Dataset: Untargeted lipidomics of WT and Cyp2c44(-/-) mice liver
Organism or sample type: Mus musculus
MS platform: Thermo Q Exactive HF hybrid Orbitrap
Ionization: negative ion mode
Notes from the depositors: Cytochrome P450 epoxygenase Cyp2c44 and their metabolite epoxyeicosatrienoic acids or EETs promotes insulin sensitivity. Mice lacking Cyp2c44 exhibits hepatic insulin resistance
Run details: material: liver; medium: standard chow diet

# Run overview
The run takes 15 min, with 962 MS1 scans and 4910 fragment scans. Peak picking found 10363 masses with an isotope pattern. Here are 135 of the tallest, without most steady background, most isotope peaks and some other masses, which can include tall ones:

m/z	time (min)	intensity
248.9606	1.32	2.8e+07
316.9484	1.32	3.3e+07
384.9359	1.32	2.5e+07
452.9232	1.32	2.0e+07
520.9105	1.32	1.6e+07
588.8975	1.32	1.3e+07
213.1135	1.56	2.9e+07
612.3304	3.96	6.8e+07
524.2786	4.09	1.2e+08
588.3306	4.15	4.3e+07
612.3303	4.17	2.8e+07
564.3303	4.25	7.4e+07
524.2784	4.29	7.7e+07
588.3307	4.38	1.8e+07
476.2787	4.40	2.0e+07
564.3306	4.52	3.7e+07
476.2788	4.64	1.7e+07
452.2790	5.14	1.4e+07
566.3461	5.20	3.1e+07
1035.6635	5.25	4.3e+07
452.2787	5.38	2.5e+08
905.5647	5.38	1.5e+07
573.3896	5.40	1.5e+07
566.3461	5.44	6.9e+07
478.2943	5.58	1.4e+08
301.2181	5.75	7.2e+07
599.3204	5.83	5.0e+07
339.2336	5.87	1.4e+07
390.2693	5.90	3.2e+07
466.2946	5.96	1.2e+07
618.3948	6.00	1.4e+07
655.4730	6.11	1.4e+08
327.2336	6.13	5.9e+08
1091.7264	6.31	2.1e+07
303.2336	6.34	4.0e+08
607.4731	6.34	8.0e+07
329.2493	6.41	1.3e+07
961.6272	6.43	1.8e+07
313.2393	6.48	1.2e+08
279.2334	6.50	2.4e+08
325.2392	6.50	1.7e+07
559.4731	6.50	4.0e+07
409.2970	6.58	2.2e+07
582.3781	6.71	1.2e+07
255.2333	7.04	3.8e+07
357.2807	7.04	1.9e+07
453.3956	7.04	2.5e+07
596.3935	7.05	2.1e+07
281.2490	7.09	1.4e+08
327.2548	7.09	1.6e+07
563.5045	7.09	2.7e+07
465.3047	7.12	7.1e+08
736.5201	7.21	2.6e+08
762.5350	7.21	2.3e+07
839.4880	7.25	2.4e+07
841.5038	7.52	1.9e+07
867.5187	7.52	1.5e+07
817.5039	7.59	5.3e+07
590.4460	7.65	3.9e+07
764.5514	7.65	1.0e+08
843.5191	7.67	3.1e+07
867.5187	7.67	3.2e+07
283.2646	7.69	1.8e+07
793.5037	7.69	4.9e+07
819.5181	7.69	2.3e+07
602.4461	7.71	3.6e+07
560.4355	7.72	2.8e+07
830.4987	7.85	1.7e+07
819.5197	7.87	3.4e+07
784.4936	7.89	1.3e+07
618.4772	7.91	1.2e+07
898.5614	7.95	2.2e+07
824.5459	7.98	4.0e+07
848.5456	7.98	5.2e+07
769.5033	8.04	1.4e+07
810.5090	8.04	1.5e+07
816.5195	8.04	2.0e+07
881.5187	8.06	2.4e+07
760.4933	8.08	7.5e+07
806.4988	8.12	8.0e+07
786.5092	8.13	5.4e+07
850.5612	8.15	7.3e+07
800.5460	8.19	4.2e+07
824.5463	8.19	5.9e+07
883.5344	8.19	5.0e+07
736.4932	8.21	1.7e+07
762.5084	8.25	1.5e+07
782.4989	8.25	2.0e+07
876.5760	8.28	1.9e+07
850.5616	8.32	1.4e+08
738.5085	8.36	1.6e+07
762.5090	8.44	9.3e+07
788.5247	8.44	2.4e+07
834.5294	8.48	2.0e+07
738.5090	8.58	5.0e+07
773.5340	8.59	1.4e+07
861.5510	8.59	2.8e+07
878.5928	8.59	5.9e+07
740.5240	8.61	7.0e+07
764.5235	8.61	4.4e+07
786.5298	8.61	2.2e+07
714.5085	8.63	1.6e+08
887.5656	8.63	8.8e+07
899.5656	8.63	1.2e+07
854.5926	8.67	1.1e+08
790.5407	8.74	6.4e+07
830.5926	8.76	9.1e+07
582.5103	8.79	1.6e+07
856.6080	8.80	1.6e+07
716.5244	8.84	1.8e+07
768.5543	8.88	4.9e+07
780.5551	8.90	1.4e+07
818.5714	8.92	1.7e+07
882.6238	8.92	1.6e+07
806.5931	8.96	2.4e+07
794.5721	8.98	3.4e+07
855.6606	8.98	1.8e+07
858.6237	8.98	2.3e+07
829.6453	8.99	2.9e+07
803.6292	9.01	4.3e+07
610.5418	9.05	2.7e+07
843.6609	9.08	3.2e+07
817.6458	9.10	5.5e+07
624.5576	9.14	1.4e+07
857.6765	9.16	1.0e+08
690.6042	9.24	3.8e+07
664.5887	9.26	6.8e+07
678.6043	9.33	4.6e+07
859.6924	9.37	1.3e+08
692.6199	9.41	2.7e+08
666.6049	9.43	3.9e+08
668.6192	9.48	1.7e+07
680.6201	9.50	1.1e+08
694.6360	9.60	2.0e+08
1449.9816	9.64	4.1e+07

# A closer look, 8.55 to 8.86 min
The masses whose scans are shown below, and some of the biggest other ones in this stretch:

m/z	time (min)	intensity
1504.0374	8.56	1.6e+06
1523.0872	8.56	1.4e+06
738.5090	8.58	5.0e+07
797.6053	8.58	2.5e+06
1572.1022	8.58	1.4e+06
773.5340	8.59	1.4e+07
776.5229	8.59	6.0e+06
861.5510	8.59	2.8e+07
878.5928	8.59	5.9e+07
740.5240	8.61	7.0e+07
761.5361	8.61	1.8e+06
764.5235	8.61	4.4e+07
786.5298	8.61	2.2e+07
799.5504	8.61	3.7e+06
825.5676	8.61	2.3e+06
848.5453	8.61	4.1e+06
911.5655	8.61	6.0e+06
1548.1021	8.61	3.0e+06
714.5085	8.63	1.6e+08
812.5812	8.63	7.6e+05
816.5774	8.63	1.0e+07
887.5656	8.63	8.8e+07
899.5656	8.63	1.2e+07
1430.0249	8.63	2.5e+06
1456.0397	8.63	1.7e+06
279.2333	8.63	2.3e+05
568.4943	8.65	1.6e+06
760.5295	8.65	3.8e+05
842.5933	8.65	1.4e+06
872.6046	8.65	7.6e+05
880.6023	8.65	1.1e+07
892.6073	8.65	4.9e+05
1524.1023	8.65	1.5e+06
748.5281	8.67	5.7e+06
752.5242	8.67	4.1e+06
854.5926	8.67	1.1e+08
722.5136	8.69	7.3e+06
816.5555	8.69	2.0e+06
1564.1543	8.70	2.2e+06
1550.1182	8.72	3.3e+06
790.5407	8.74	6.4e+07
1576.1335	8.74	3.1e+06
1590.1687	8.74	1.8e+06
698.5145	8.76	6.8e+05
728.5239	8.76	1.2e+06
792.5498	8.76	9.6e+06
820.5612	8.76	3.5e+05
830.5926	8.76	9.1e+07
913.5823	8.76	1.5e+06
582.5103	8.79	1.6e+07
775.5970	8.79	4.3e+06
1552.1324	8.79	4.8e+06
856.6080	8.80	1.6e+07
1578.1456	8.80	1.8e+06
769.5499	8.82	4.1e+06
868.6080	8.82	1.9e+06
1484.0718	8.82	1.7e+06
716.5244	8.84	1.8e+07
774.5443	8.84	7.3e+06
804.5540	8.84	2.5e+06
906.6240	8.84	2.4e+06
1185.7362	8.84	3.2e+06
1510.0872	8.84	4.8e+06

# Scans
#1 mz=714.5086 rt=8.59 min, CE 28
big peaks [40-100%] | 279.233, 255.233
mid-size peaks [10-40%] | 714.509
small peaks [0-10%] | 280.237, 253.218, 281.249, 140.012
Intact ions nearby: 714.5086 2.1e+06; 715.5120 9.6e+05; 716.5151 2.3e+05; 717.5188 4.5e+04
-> Lipid: PE 16:0_18:2 (C39H74NO8P, [M-H]-).
Peak formulas, by exact mass: 140.012 C2H7NO4P- | 253.218 C16H29O2- | 255.233 C16H31O2- | 279.233 C18H31O2- | 281.249 C18H33O2- | 714.509 precursor

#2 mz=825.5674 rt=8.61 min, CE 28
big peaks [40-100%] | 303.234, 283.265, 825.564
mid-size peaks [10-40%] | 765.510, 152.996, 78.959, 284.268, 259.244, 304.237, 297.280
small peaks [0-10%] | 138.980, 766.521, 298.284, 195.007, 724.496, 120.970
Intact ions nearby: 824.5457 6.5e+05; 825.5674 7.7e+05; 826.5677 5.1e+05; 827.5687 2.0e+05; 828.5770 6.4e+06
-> Best ion formula, uncertain: C46H82O10P-.
Peak formulas, by exact mass: 78.959 O3P- | 120.970 C2H2O4P- | 138.980 C2H4O5P- | 152.996 C3H6O5P- | 195.007 C5H8O6P- | 259.244 C19H31- | 283.265 C18H35O2- | 297.280 C19H37O2- | 303.234 C20H31O2- | 765.510 C43H74O9P- loss of C3H8O | 825.564 precursor

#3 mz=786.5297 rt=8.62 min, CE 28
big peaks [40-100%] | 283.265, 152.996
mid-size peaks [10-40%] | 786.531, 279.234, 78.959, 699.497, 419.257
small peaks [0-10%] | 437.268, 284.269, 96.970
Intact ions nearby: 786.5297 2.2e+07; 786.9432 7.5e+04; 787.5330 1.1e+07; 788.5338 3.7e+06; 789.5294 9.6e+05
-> Lipid: PS 18:0_18:2 (C42H78NO10P, [M-H]-). Double-bond positions are not determined.
Peak formulas, by exact mass: 78.959 O3P- | 96.970 H2O4P- | 152.996 C3H6O5P- | 279.234 C18H31O2- | 283.265 C18H35O2- | 419.257 C21H40O6P- | 437.268 C21H42O7P- | 699.497 C39H72O8P- loss of C3H5NO2 | 786.531 precursor

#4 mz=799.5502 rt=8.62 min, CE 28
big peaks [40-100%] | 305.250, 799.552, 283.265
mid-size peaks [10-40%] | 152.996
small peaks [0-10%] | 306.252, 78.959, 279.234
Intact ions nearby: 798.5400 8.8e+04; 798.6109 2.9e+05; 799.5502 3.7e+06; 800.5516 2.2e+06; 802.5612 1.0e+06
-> Level 3: PG 18:0_20:3 | C44H81O10P | [M-H]-.
Peak formulas, by exact mass: 78.959 O3P- | 152.996 C3H6O5P- | 279.234 C18H31O2- | 283.265 C18H35O2- | 305.250 C20H33O2- | 799.552 precursor

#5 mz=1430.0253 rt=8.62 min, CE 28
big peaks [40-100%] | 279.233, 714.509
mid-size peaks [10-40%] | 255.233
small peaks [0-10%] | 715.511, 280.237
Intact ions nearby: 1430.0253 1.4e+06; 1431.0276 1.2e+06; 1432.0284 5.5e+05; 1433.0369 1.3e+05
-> Appears at about the same time as scan 1, and together they fit one molecule, C39H74NO8P, as [M-H]- there and [2M-H]- here. The ion is then C78H147N2O16P2-.
Peak formulas, by exact mass: 255.233 C16H31O2- | 279.233 C18H31O2-

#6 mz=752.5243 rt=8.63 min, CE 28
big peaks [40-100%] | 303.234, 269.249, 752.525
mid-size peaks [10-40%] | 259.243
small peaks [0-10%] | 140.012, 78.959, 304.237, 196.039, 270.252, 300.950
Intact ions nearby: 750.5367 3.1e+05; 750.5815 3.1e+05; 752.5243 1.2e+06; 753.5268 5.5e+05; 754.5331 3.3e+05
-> Lipid: PE 17:0_20:4 (C42H76NO8P, [M-H]-).
Peak formulas, by exact mass: 78.959 O3P- | 140.012 C2H7NO4P- | 196.039 C5H11NO5P- | 259.243 C19H31- | 269.249 C17H33O2- | 303.234 C20H31O2- | 752.525 precursor

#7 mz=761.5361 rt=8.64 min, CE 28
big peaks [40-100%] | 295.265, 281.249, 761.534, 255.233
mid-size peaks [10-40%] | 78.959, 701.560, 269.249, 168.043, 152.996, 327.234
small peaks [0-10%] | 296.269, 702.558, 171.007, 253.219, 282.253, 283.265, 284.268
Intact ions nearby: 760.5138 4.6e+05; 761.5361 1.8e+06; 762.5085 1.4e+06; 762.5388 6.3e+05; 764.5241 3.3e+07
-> [M-H]- of PG 35:1, C41H79O10P (rule-based lipid annotation).
Peak formulas, by exact mass: 78.959 O3P- | 152.996 C3H6O5P- | 168.043 C8H8O4-• | 171.007 C3H8O6P- | 253.219 C16H29O2- | 255.233 C16H31O2- | 269.249 C17H33O2- | 281.249 C18H33O2- | 283.265 C18H35O2- | 295.265 C19H35O2- | 327.234 C22H31O2- | 761.534 precursor

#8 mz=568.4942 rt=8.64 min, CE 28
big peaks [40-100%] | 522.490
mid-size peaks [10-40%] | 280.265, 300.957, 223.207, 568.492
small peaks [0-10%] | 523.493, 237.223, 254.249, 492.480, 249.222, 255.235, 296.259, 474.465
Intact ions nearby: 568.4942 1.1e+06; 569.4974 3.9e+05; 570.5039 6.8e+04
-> The ion is C34H66NO5-.
Peak formulas, by exact mass: 223.207 C15H27O- | 237.223 C16H29O- | 249.222 C17H29O- | 254.249 C16H32NO- | 280.265 C18H34NO- | 296.259 C18H34NO2- | 492.480 C32H62NO2- loss of C2H4O3 | 522.490 C33H64NO3- loss of CH2O2 | 568.492 precursor

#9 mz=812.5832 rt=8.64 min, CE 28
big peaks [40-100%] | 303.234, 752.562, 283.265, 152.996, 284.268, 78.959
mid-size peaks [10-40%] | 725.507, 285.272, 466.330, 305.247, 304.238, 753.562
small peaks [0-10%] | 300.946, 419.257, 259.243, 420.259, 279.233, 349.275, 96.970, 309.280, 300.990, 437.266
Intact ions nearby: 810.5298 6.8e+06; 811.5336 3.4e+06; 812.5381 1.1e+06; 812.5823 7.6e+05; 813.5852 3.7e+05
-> Ion C45H83NO9P-, likely [M+HCOO]- of C44H82NO7P; structure open. Likely class: Glycerophospholipids.
Peak formulas, by exact mass: 78.959 O3P- | 96.970 H2O4P- | 152.996 C3H6O5P- | 259.243 C19H31- | 279.233 C18H31O2- | 283.265 C18H35O2- | 303.234 C20H31O2- | 309.280 C20H37O2- | 349.275 C22H37O3- | 419.257 C21H40O6P- | 466.330 C23H49NO6P- | 752.562 C43H79NO7P- loss of C2H4O2

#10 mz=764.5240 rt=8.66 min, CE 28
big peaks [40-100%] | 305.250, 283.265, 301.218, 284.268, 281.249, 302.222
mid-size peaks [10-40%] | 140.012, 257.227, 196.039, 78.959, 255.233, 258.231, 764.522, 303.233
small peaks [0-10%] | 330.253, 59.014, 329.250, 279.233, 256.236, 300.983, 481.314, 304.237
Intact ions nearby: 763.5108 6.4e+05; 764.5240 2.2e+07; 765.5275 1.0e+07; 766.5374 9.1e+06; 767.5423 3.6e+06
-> Lipid: PE 18:0_20:5 (C43H76NO8P, [M-H]-). Chain lengths come from the fragments; sn-positions and double-bond positions are open.
Peak formulas, by exact mass: 59.014 C2H3O2- | 78.959 O3P- | 140.012 C2H7NO4P- | 196.039 C5H11NO5P- | 255.233 C16H31O2- | 257.227 C19H29- | 279.233 C18H31O2- | 281.249 C18H33O2- | 283.265 C18H35O2- | 301.218 C20H29O2- | 303.233 C20H31O2- | 305.250 C20H33O2- | 329.250 C22H33O2- | 764.522 precursor

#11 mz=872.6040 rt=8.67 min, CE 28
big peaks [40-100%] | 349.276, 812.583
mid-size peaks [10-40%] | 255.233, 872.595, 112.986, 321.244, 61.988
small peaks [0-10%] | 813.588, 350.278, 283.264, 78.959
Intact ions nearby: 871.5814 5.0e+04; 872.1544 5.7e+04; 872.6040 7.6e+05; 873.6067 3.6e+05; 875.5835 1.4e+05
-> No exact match. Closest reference: PC 35:2 ([M+HCOO]- 816.5760), shifted by +56.0262 (+C3H4O). That gives C46H86NO9P ([M+HCOO]-). The formula is firmer than the structure.
Peak formulas, by exact mass: 255.233 C16H31O2- | 283.264 C18H35O2- | 349.276 C22H37O3- | 812.583 C45H83NO9P- loss of C2H4O2 | 872.595 precursor

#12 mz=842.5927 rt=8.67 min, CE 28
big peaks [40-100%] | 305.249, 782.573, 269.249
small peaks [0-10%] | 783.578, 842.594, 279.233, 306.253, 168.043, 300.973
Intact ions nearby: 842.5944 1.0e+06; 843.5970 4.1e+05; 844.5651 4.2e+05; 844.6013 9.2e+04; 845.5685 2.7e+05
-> [M+HCOO]- of PC 17:0_20:3, C45H84NO8P (rule-based lipid annotation). Double-bond positions are not determined.
Peak formulas, by exact mass: 168.043 C4H11NO4P- | 269.249 C17H33O2- | 279.233 C18H31O2- | 305.249 C20H33O2- | 782.573 C44H81NO8P- loss of C2H4O2 | 842.594 precursor

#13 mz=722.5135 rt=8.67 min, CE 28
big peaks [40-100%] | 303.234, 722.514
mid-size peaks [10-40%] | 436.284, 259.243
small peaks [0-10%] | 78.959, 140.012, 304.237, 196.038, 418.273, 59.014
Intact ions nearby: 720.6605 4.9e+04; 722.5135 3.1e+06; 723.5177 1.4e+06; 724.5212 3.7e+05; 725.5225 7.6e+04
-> The ion is C41H73NO7P-.
Peak formulas, by exact mass: 59.014 C2H3O2- | 78.959 O3P- | 140.012 C2H7NO4P- | 196.038 C5H11NO5P- | 259.243 C19H31- | 303.234 C20H31O2- | 418.273 C21H41NO5P- | 436.284 C21H43NO6P- | 722.514 precursor

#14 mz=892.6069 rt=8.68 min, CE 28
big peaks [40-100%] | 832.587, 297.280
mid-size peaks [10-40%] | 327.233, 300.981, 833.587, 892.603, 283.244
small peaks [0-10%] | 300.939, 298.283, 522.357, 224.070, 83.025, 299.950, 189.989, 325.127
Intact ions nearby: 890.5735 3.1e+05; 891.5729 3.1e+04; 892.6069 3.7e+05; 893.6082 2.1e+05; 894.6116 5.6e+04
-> PC 19:0_22:6, C49H86NO8P, [M+HCOO]-; phosphatidylcholine by its class-specific fragments.
Peak formulas, by exact mass: 224.070 C7H15NO5P- | 283.244 C21H31- | 297.280 C19H37O2- | 327.233 C22H31O2- | 522.357 C26H53NO7P- | 832.587 C48H83NO8P- loss of C2H4O2 | 892.603 precursor

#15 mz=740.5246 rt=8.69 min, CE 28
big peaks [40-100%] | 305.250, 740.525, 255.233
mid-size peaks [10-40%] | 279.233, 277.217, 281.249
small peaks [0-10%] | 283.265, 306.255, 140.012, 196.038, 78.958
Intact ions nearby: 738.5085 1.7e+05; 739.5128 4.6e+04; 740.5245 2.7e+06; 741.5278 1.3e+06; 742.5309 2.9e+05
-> Lipid: PE 16:0_20:3 (C41H76NO8P, [M-H]-). Chain lengths come from the fragments; sn-positions and double-bond positions are open.
Peak formulas, by exact mass: 78.958 O3P- | 140.012 C2H7NO4P- | 196.038 C5H11NO5P- | 255.233 C16H31O2- | 277.217 C18H29O2- | 279.233 C18H31O2- | 281.249 C18H33O2- | 283.265 C18H35O2- | 305.250 C20H33O2- | 740.525 precursor

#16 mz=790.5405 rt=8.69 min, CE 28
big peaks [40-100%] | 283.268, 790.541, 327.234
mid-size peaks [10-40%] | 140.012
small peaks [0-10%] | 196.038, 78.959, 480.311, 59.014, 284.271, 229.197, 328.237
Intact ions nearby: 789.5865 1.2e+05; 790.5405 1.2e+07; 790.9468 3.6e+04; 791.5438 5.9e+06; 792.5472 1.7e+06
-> The ion is C45H77NO8P-.

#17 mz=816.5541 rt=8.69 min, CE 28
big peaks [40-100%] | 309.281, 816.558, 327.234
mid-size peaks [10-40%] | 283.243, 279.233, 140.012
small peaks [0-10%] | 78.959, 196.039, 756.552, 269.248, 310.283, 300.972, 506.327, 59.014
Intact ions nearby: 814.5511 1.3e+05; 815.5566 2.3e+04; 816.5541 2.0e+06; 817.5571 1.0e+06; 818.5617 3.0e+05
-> Lipid: PE 20:1_22:6 (C47H80NO8P, [M-H]-).
Peak formulas, by exact mass: 59.014 C2H3O2- | 78.959 O3P- | 140.012 C2H7NO4P- | 196.039 C5H11NO5P- | 269.248 C17H33O2- | 279.233 C18H31O2- | 283.243 C21H31- | 309.281 C20H37O2- | 327.234 C22H31O2- | 816.558 precursor

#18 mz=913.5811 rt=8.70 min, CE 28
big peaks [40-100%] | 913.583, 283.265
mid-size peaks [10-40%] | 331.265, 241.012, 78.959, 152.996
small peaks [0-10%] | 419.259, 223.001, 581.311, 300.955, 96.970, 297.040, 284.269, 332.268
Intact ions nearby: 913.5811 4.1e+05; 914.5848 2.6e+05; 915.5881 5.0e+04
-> phosphatidylinositol; PI 18:0_22:4; C49H87O13P; [M-H]-.
Peak formulas, by exact mass: 78.959 O3P- | 96.970 H2O4P- | 152.996 C3H6O5P- | 223.001 C6H8O7P- | 241.012 C6H10O8P- | 283.265 C18H35O2- | 331.265 C22H35O2- | 581.311 C27H50O11P- | 913.583 precursor

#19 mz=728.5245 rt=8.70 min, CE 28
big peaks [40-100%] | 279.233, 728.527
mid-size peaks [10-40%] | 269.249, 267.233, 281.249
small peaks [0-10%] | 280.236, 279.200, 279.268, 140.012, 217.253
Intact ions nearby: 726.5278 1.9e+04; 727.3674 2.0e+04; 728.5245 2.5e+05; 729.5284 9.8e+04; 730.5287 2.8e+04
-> Lipid: PE 35:2 (C40H76NO8P, [M-H]-).
Peak formulas, by exact mass: 140.012 C2H7NO4P- | 267.233 C17H31O2- | 269.249 C17H33O2- | 279.233 C18H31O2- | 281.249 C18H33O2- | 728.527 precursor

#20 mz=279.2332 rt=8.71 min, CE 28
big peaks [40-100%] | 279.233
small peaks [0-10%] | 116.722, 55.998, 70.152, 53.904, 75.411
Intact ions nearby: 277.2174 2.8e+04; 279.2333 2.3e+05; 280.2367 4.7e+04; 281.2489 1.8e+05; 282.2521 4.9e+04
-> Best ion formula, uncertain: C18H31O2-. This scan alone may not settle the call.

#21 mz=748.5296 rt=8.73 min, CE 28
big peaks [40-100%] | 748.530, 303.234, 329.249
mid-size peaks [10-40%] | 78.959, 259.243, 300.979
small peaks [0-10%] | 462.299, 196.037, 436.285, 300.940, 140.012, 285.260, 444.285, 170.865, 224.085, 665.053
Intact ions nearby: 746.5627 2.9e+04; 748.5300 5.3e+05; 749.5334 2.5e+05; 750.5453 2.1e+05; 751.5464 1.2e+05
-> Ion C43H75NO7P-, likely [M-H]- of C43H76NO7P; structure open.
Peak formulas, by exact mass: 78.959 O3P- | 140.012 C2H7NO4P- | 259.243 C19H31- | 285.260 C21H33- | 303.234 C20H31O2- | 329.249 C22H33O2- | 436.285 C21H43NO6P- | 462.299 C23H45NO6P- | 748.530 precursor

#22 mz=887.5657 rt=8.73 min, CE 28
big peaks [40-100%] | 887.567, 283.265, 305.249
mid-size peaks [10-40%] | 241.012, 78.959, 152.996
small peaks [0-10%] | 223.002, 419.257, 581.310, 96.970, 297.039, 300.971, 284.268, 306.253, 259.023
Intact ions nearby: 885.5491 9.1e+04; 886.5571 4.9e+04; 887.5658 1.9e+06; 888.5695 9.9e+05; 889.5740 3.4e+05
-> Level 3: PI 18:0_20:3 | C47H85O13P | [M-H]-.
Peak formulas, by exact mass: 78.959 O3P- | 96.970 H2O4P- | 152.996 C3H6O5P- | 223.002 C6H8O7P- | 241.012 C6H10O8P- | 259.023 C6H12O9P- | 283.265 C18H35O2- | 297.039 C9H14O9P- | 305.249 C20H33O2- | 419.257 C21H40O6P- | 581.310 C27H50O11P- | 887.567 precursor

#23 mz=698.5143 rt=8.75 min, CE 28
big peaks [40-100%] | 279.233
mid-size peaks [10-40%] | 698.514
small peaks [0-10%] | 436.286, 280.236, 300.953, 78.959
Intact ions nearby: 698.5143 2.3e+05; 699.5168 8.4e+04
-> Ion C39H73NO7P-, likely [M-H]- of C39H74NO7P; structure open.
Peak formulas, by exact mass: 78.959 O3P- | 279.233 C18H31O2- | 698.514 precursor

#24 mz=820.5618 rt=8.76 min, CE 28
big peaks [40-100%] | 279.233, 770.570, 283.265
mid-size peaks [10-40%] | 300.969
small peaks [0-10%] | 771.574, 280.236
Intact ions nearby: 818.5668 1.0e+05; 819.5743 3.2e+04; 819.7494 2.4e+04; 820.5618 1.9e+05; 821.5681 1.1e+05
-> A weak lead: PC 36:2, C44H84NO8P, [M+Cl]-.
Peak formulas, by exact mass: 279.233 C18H31O2- | 283.265 C18H35O2-

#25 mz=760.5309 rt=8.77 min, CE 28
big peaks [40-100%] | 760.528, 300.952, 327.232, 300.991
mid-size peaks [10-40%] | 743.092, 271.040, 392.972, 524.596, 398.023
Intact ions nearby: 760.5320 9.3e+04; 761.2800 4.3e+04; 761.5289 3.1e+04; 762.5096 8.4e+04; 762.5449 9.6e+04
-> The ion is C44H75NO7P-. This scan alone may not settle the call.

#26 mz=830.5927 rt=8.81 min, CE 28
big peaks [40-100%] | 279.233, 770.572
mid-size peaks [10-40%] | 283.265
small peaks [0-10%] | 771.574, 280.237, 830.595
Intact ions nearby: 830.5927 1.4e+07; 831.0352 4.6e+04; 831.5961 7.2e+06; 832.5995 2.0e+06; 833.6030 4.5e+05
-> Appears at about the same time as scan 24, and together they fit one molecule, C44H84NO8P, as [M+Cl]- there and [M+HCOO]- here. Level 3: PC 18:0_18:2 | C44H84NO8P | [M+HCOO]-. Chain lengths come from the fragments; sn-positions and double-bond positions are open.
Peak formulas, by exact mass: 279.233 C18H31O2- | 283.265 C18H35O2- | 770.572 C43H81NO8P- loss of C2H4O2 | 830.595 precursor

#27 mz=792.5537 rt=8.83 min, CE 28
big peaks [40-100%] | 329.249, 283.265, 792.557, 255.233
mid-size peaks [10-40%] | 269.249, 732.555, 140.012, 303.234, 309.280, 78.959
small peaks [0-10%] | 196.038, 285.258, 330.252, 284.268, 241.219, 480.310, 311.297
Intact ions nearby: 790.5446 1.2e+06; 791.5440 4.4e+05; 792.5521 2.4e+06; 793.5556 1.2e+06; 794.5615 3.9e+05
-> Level 3: PE 18:0_22:5 | C45H80NO8P | [M-H]-.
Peak formulas, by exact mass: 78.959 O3P- | 140.012 C2H7NO4P- | 196.038 C5H11NO5P- | 255.233 C16H31O2- | 269.249 C17H33O2- | 283.265 C18H35O2- | 303.234 C20H31O2- | 309.280 C20H37O2- | 311.297 C20H39O2- | 329.249 C22H33O2- | 480.310 C23H47NO7P- | 792.557 precursor

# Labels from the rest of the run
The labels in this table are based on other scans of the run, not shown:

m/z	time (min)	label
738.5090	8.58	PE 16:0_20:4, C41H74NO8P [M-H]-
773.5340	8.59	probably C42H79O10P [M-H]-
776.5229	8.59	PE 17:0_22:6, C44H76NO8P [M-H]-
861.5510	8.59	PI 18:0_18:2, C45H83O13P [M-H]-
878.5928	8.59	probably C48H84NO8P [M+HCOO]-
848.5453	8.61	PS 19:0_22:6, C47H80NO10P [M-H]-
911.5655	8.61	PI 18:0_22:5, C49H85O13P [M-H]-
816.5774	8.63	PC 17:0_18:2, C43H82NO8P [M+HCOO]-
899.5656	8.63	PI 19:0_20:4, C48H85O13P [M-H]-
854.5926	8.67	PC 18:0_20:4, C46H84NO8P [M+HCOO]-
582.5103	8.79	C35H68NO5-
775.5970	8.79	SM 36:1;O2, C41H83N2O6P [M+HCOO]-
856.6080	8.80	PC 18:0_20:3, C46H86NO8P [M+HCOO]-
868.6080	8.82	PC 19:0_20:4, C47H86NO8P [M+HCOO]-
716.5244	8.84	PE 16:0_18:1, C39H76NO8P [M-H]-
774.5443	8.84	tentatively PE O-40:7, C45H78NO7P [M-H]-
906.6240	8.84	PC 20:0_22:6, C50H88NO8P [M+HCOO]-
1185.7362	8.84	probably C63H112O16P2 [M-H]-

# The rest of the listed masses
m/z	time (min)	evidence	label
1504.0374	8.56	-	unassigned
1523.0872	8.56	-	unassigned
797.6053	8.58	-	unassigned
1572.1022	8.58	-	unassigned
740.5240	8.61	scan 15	PE 16:0_20:3, C41H76NO8P [M-H]-
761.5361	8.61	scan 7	PG 35:1 or its isomer BMP, C41H79O10P [M-H]-
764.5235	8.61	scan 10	PE 18:0_20:5, C43H76NO8P [M-H]-
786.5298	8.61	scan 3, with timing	PS 18:0_18:2, C42H78NO10P [M-H]-, though it may just be [M+HCOO]- of the molecule that gives 740.5240 (PE 16:0_20:3)
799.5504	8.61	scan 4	PG 18:0_20:3 or its isomer BMP, C44H81O10P [M-H]-
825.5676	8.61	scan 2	tentatively C46H82O10P-
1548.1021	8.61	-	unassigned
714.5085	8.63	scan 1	PE 16:0_18:2, C39H74NO8P [M-H]-
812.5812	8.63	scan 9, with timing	C45H83NO9P-, probably an in-source fragment of the molecule that gives 872.6046 (C46H86NO9P)
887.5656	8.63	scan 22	PI 18:0_20:3, C47H85O13P [M-H]-
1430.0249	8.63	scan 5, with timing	probably [2M-H]- of the molecule that gives 714.5085 (PE 16:0_18:2)
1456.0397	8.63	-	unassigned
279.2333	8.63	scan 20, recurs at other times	tentatively C18H31O2- (perhaps background, or a peak's tail)
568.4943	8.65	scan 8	C34H66NO5-
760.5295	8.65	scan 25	probably C44H75NO7P-
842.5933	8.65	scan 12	PC 17:0_20:3, C45H84NO8P [M+HCOO]-
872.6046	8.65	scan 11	probably C46H86NO9P [M+HCOO]-
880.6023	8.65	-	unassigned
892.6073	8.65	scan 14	PC 19:0_22:6, C49H86NO8P [M+HCOO]-
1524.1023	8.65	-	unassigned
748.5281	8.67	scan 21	probably C43H76NO7P [M-H]-
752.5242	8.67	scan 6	PE 17:0_20:4, C42H76NO8P [M-H]-
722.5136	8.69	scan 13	C41H73NO7P-
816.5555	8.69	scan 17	PE 20:1_22:6, C47H80NO8P [M-H]-
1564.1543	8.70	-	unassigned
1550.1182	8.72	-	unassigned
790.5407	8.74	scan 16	probably C45H77NO8P-
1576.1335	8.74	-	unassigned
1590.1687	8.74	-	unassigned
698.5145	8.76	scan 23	probably C39H74NO7P [M-H]-
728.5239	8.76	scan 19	PE 35:2, C40H76NO8P [M-H]-
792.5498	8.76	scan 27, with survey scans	probably an isotope peak of 790.5407, and not the ion that its scan alone suggests
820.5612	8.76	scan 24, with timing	probably [M+Cl]- of the molecule that gives 830.5926 (PC 18:0_18:2)
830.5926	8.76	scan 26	PC 18:0_18:2, C44H84NO8P [M+HCOO]-
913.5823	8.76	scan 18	PI 18:0_22:4, C49H87O13P [M-H]-
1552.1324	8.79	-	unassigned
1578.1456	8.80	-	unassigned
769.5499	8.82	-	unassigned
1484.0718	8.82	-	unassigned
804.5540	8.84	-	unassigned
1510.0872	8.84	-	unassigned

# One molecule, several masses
- At 8.63 min, 2 masses probably come from one molecule, PE 16:0_18:2 (C39H74NO8P): 714.5085 [M-H]- and 1430.0249 [2M-H]-.
- At 8.65 min, 2 masses probably come from one molecule, C46H86NO9P: 872.6046 [M+HCOO]- and 812.5812 fragment.
- At 8.76 min, 2 masses probably come from one molecule, PC 18:0_18:2 (C44H84NO8P): 830.5926 [M+HCOO]- and 820.5612 [M+Cl]-.